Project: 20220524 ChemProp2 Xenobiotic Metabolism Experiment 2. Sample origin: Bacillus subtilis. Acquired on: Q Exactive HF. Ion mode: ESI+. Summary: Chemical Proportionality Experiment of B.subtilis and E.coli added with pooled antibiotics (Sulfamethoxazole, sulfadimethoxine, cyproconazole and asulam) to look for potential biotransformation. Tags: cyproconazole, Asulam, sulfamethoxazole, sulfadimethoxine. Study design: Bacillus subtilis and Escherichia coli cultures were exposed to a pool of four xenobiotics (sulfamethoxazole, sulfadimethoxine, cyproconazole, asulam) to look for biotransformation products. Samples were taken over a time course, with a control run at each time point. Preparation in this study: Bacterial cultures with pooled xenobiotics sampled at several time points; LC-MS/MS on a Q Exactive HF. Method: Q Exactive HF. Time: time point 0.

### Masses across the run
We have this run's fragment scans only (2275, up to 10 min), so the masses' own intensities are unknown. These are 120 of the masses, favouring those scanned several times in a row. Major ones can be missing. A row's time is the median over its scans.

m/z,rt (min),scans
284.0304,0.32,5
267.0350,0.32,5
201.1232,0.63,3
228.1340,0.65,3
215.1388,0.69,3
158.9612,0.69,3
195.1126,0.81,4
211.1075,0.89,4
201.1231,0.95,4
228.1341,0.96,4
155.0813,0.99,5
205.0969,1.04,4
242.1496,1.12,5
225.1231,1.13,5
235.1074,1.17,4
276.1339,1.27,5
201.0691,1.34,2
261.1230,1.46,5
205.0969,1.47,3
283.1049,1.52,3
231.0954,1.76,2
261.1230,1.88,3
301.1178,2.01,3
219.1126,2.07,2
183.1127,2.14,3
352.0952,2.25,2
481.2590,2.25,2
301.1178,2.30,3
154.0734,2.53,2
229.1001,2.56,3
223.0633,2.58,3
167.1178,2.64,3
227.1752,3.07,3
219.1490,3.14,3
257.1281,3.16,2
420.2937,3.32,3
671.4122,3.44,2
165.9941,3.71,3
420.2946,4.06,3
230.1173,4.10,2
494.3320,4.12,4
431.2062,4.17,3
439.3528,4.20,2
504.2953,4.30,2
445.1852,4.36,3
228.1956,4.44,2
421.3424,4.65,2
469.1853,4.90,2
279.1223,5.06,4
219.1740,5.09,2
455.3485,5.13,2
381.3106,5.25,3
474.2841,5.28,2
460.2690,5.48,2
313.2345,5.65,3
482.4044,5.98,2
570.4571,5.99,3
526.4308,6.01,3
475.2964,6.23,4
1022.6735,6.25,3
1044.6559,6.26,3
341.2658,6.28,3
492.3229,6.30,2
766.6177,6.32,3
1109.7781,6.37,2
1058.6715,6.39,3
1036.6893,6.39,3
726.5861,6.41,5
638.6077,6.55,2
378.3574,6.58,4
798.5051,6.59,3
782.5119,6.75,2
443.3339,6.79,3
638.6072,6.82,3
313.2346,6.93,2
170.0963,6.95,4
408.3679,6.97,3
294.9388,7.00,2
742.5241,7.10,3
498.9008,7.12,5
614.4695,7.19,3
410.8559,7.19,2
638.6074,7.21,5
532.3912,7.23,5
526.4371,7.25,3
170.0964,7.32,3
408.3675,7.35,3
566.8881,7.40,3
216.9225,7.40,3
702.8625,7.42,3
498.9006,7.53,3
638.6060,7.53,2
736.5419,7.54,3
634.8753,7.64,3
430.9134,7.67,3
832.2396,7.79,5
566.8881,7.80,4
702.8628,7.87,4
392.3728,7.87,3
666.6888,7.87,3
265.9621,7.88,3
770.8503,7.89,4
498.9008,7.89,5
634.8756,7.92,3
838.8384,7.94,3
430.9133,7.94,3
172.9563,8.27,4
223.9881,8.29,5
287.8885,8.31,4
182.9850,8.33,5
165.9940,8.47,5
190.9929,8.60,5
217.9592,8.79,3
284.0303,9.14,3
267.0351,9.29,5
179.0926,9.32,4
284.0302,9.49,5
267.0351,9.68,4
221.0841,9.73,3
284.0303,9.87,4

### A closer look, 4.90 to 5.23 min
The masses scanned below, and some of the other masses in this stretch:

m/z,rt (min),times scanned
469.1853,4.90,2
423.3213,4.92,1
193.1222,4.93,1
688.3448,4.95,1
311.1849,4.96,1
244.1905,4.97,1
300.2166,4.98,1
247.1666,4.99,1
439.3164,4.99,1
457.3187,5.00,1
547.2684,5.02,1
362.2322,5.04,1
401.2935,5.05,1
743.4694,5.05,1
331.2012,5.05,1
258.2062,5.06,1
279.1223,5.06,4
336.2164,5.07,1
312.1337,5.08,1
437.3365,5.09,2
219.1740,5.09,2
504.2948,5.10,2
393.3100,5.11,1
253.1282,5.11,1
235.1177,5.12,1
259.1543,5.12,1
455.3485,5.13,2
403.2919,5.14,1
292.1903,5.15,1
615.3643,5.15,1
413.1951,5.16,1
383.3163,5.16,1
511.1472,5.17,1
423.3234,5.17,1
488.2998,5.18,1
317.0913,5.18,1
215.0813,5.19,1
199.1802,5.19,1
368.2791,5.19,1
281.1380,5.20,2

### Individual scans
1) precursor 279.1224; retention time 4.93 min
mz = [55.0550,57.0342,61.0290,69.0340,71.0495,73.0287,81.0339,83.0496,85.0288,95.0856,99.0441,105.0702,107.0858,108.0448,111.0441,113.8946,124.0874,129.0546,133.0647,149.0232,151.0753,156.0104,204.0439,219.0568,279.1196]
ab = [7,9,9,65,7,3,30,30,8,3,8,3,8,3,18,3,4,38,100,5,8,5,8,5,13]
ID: Ion formula C15H19O5+; adduct and structure open.
Peaks: m/z 55.0550 C4H7+; m/z 57.0342 C3H5O+; m/z 61.0290 C2H5O2+; m/z 69.0340 C4H5O+; m/z 71.0495 C4H7O+; m/z 81.0339 C5H5O+ (C10H14O4 lost); m/z 83.0496 C5H7O+ (C10H12O4 lost); m/z 85.0288 C4H5O2+ (C11H14O3 lost); m/z 99.0441 C5H7O2+ (C10H12O3 lost); m/z 107.0858 C8H11+ (C7H8O5 lost); m/z 111.0441 C6H7O2+ (C9H12O3 lost); m/z 129.0546 C6H9O3+ (C9H10O2 lost); m/z 133.0647 C9H9O+ (C6H10O4 lost); m/z 149.0232 C8H5O3+ (C7H14O2 lost); m/z 151.0753 C9H11O2+ (C6H8O3 lost); m/z 279.1196 C15H19O5+ (precursor)

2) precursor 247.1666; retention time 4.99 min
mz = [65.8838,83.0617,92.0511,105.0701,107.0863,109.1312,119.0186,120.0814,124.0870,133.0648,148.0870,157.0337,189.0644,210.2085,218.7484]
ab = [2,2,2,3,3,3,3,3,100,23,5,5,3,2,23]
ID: Ion formula C14H24NaO2+; adduct and structure open. This ion alone may not settle the call.

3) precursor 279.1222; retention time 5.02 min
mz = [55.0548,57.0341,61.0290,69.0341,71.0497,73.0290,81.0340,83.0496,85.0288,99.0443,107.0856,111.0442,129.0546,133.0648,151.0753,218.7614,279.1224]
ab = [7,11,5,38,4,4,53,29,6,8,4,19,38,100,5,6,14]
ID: Ion formula C15H19O5+; adduct and structure open.
Peaks: m/z 55.0548 C4H7+; m/z 57.0341 C3H5O+; m/z 61.0290 C2H5O2+; m/z 69.0341 C4H5O+; m/z 71.0497 C4H7O+; m/z 73.0290 C3H5O2+; m/z 81.0340 C5H5O+ (C10H14O4 lost); m/z 83.0496 C5H7O+ (C10H12O4 lost); m/z 85.0288 C4H5O2+ (C11H14O3 lost); m/z 99.0443 C5H7O2+ (C10H12O3 lost); m/z 107.0856 C8H11+ (C7H8O5 lost); m/z 111.0442 C6H7O2+ (C9H12O3 lost); m/z 129.0546 C6H9O3+ (C9H10O2 lost); m/z 133.0648 C9H9O+ (C6H10O4 lost); m/z 151.0753 C9H11O2+ (C6H8O3 lost); m/z 279.1224 C15H19O5+ (precursor)

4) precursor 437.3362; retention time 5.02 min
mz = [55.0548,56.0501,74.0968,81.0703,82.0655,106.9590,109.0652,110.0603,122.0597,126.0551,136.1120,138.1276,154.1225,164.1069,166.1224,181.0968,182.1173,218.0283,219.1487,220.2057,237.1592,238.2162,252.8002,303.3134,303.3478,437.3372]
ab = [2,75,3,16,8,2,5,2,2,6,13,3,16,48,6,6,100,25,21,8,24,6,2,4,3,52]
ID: Tentative composition C25H45N2O4+.
Peaks: m/z 56.0501 C3H6N+; m/z 81.0703 C6H9+; m/z 82.0655 C5H8N+; m/z 109.0652 C7H9O+; m/z 126.0551 C6H8NO2+; m/z 136.1120 C9H14N+; m/z 154.1225 C9H16NO+; m/z 164.1069 C10H14NO+; m/z 166.1224 C10H16NO+; m/z 181.0968 C9H13N2O2+; m/z 182.1173 C10H16NO2+; m/z 219.1487 C13H19N2O+; m/z 220.2057 C15H26N+; m/z 237.1592 C13H21N2O2+; m/z 238.2162 C15H28NO+ (C10H17NO3 lost); m/z 437.3372 C25H45N2O4+ (precursor)

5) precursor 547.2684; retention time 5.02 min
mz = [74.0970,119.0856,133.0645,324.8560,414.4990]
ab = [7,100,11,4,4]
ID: Ranked ion formulas (unconfirmed): C33H39O7+, score 0.58. Top candidate: [M+H]+ of C33H38O7. If C33H39O7+: assigned ions: 133.0645 C9H9O+, 119.0856 C9H11+.

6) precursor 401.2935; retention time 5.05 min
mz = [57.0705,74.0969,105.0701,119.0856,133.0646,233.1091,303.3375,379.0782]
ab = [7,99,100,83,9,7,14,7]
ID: Fragments with one fitting formula: 119.0856 C9H11+, 105.0701 C8H9+, 74.0969 C4H12N+.

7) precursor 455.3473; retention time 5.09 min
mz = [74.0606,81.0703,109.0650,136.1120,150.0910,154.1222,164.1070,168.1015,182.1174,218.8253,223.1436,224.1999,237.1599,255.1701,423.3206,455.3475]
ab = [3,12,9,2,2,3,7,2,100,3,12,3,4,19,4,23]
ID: Ion formula C25H47N2O5+; adduct and structure open.
Peaks: m/z 81.0703 C6H9+; m/z 109.0650 C7H9O+; m/z 164.1070 C10H14NO+; m/z 182.1174 C10H16NO2+; m/z 223.1436 C12H19N2O2+; m/z 255.1701 C13H23N2O3+; m/z 455.3475 C25H47N2O5+ (precursor)

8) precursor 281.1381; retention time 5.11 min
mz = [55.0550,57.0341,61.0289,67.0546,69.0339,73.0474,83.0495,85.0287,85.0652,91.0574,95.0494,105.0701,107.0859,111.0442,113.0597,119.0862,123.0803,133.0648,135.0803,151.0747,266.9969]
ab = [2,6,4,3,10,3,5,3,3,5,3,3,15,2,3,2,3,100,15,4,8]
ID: Ion formula C15H21O5+; adduct and structure open.
Peaks: m/z 57.0341 C3H5O+; m/z 61.0289 C2H5O2+; m/z 69.0339 C4H5O+; m/z 83.0495 C5H7O+ (C10H14O4 lost); m/z 107.0859 C8H11+ (C7H10O5 lost); m/z 133.0648 C9H9O+ (C6H12O4 lost); m/z 135.0803 C9H11O+ (C6H10O4 lost)

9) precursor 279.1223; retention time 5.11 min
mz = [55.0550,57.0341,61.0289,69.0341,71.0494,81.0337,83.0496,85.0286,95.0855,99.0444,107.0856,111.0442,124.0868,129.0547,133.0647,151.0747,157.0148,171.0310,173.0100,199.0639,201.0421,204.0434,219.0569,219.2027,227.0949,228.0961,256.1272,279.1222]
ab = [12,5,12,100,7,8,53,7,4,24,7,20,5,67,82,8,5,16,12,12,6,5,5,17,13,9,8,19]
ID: Ion formula C15H19O5+; adduct and structure open.
Peaks: m/z 55.0550 C4H7+; m/z 57.0341 C3H5O+; m/z 61.0289 C2H5O2+; m/z 69.0341 C4H5O+; m/z 71.0494 C4H7O+; m/z 81.0337 C5H5O+ (C10H14O4 lost); m/z 83.0496 C5H7O+ (C10H12O4 lost); m/z 85.0286 C4H5O2+ (C11H14O3 lost); m/z 95.0855 C7H11+ (C8H8O5 lost); m/z 99.0444 C5H7O2+ (C10H12O3 lost); m/z 107.0856 C8H11+ (C7H8O5 lost); m/z 111.0442 C6H7O2+ (C9H12O3 lost); m/z 129.0547 C6H9O3+ (C9H10O2 lost); m/z 133.0647 C9H9O+ (C6H10O4 lost); m/z 151.0747 C9H11O2+ (C6H8O3 lost); m/z 279.1222 C15H19O5+ (precursor)

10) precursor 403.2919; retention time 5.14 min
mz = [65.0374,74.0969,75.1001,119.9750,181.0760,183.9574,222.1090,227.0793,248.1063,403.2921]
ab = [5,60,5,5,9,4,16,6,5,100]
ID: Ion C22H40N2NaO3+, likely [M+Na]+ of C22H40N2O3; structure open. This ion alone may not settle the call.
Peaks: m/z 74.0969 C4H12N+; m/z 403.2921 C22H40N2NaO3+ (precursor)

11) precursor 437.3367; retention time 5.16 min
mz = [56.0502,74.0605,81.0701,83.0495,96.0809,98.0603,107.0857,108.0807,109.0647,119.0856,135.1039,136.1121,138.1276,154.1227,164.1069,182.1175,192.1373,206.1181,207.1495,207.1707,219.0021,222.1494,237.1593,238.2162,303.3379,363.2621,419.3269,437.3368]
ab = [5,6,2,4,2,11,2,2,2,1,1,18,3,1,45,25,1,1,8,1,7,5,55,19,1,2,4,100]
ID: Ion formula C25H45N2O4+; adduct and structure open.
Peaks: m/z 56.0502 C3H6N+; m/z 74.0605 C3H8NO+; m/z 83.0495 C5H7O+; m/z 98.0603 C5H8NO+; m/z 107.0857 C8H11+; m/z 136.1121 C9H14N+; m/z 138.1276 C9H16N+; m/z 164.1069 C10H14NO+; m/z 182.1175 C10H16NO2+; m/z 207.1495 C12H19N2O+; m/z 222.1494 C13H20NO2+; m/z 237.1593 C13H21N2O2+; m/z 238.2162 C15H28NO+ (C10H17NO3 lost); m/z 419.3269 C25H43N2O3+ (H2O lost); m/z 437.3368 C25H45N2O4+ (precursor)

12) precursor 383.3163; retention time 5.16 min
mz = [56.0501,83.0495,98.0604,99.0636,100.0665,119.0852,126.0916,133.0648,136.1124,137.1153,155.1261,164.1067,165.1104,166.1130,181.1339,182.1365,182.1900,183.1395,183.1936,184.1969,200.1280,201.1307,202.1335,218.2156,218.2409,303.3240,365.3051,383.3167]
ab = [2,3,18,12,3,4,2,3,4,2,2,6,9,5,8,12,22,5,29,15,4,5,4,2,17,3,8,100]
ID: Fragments with one fitting formula: 164.1067 C10H14NO+, 136.1124 C9H14N+, 126.0916 C7H12NO+, 119.0852 C9H11+, 98.0604 C5H8NO+, 83.0495 C5H7O+.

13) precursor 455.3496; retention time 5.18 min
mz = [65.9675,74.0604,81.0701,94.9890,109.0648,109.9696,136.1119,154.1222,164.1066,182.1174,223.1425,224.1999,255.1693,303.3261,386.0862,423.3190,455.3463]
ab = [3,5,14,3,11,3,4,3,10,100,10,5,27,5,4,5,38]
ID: Ion formula C25H47N2O5+; adduct and structure open.
Peaks: m/z 74.0604 C3H8NO+; m/z 81.0701 C6H9+; m/z 109.0648 C7H9O+; m/z 164.1066 C10H14NO+; m/z 182.1174 C10H16NO2+; m/z 455.3463 C25H47N2O5+ (precursor)

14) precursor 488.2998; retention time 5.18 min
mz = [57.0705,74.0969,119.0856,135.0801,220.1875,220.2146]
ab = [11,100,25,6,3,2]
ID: Tentative composition C28H42NO6+. A better scan would help confirm this.
Peaks: m/z 57.0705 C4H9+; m/z 74.0969 C4H12N+; m/z 119.0856 C9H11+; m/z 135.0801 C9H11O+

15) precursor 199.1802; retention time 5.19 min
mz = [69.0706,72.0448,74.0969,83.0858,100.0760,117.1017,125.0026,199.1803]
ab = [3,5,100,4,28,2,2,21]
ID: Ion C11H23N2O+, likely [M+H]+ of C11H22N2O; structure open. Class: Organic carbonic acids and derivatives.
Peaks: m/z 72.0448 C3H6NO+ (C8H17N lost); m/z 74.0969 C4H12N+ (C7H11NO lost); m/z 83.0858 C6H11+ (C5H12N2O lost); m/z 100.0760 C5H10NO+ (C6H13N lost); m/z 199.1803 C11H23N2O+ (precursor)
Candidates for C11H22N2O [M+H]+, with the chance of each: 3-cyclohexyl-1,1-diethylurea, CCN(CC)C(=O)NC1CCCCC1: 0.20; something else: 0.80

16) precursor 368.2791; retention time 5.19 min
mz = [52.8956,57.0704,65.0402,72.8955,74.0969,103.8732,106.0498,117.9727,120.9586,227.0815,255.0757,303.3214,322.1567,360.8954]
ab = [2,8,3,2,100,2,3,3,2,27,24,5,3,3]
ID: Tentative composition C21H38NO4+.
Peaks: m/z 57.0704 C4H9+; m/z 74.0969 C4H12N+

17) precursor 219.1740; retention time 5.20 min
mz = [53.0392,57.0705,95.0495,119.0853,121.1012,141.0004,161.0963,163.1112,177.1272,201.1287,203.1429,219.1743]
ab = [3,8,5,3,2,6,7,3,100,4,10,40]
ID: Ion C15H23O+, likely [M+H]+ of C15H22O; structure open.
Peaks: m/z 57.0705 C4H9+ (C11H14O lost); m/z 95.0495 C6H7O+ (C9H16 lost); m/z 161.0963 C11H13O+ (C4H10 lost); m/z 177.1272 C12H17O+ (C3H6 lost); m/z 203.1429 C14H19O+ (CH4 lost); m/z 219.1743 C15H23O+ (precursor)

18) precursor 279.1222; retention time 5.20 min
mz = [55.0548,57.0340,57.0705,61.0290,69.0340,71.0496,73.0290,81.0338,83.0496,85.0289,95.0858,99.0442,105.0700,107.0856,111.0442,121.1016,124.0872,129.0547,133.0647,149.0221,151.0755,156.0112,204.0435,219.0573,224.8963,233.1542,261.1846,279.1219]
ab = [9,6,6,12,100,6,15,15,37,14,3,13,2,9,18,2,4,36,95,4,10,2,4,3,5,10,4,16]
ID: Ion formula C15H19O5+; adduct and structure open.
Peaks: m/z 55.0548 C4H7+; m/z 57.0340 C3H5O+; m/z 57.0705 C4H9+; m/z 61.0290 C2H5O2+; m/z 69.0340 C4H5O+; m/z 71.0496 C4H7O+; m/z 73.0290 C3H5O2+; m/z 81.0338 C5H5O+ (C10H14O4 lost); m/z 83.0496 C5H7O+ (C10H12O4 lost); m/z 85.0289 C4H5O2+ (C11H14O3 lost); m/z 99.0442 C5H7O2+ (C10H12O3 lost); m/z 107.0856 C8H11+ (C7H8O5 lost); m/z 111.0442 C6H7O2+ (C9H12O3 lost); m/z 129.0547 C6H9O3+ (C9H10O2 lost); m/z 133.0647 C9H9O+ (C6H10O4 lost); m/z 151.0755 C9H11O2+ (C6H8O3 lost); m/z 279.1219 C15H19O5+ (precursor)

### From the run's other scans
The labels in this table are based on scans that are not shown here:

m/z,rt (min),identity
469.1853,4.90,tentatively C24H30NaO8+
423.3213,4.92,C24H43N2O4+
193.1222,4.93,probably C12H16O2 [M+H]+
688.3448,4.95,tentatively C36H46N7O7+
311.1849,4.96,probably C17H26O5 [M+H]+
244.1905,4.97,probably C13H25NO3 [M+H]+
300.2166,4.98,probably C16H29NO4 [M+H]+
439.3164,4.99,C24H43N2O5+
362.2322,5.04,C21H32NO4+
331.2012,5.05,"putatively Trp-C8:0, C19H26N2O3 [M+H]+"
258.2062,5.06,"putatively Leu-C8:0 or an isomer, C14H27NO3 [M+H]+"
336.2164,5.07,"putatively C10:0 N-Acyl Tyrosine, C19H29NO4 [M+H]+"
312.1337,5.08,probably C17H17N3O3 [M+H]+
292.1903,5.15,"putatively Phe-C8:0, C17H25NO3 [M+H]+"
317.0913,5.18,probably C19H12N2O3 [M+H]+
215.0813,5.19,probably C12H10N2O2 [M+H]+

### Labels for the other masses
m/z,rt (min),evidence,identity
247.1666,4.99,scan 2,probably C14H24NaO2+
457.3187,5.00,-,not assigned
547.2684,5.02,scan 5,not assigned
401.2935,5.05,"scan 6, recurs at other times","not assigned (perhaps background, or a peak's tail)"
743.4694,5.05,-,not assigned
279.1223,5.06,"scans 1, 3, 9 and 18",C15H19O5+
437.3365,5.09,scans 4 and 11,tentatively C25H45N2O4+
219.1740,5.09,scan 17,probably C15H22O [M+H]+
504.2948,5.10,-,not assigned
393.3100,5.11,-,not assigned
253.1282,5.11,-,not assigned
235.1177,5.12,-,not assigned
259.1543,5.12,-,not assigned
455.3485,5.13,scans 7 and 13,C25H47N2O5+
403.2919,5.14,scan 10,probably C22H40N2O3 [M+Na]+
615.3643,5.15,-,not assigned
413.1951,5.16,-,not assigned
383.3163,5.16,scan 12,not assigned
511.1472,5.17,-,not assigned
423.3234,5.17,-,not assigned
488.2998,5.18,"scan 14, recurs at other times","tentatively C28H42NO6+ (perhaps background, or a peak's tail)"
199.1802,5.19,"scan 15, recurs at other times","probably C11H22N2O [M+H]+ (perhaps background, or a peak's tail)"
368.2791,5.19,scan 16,tentatively C21H38NO4+
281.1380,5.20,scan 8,C15H21O5+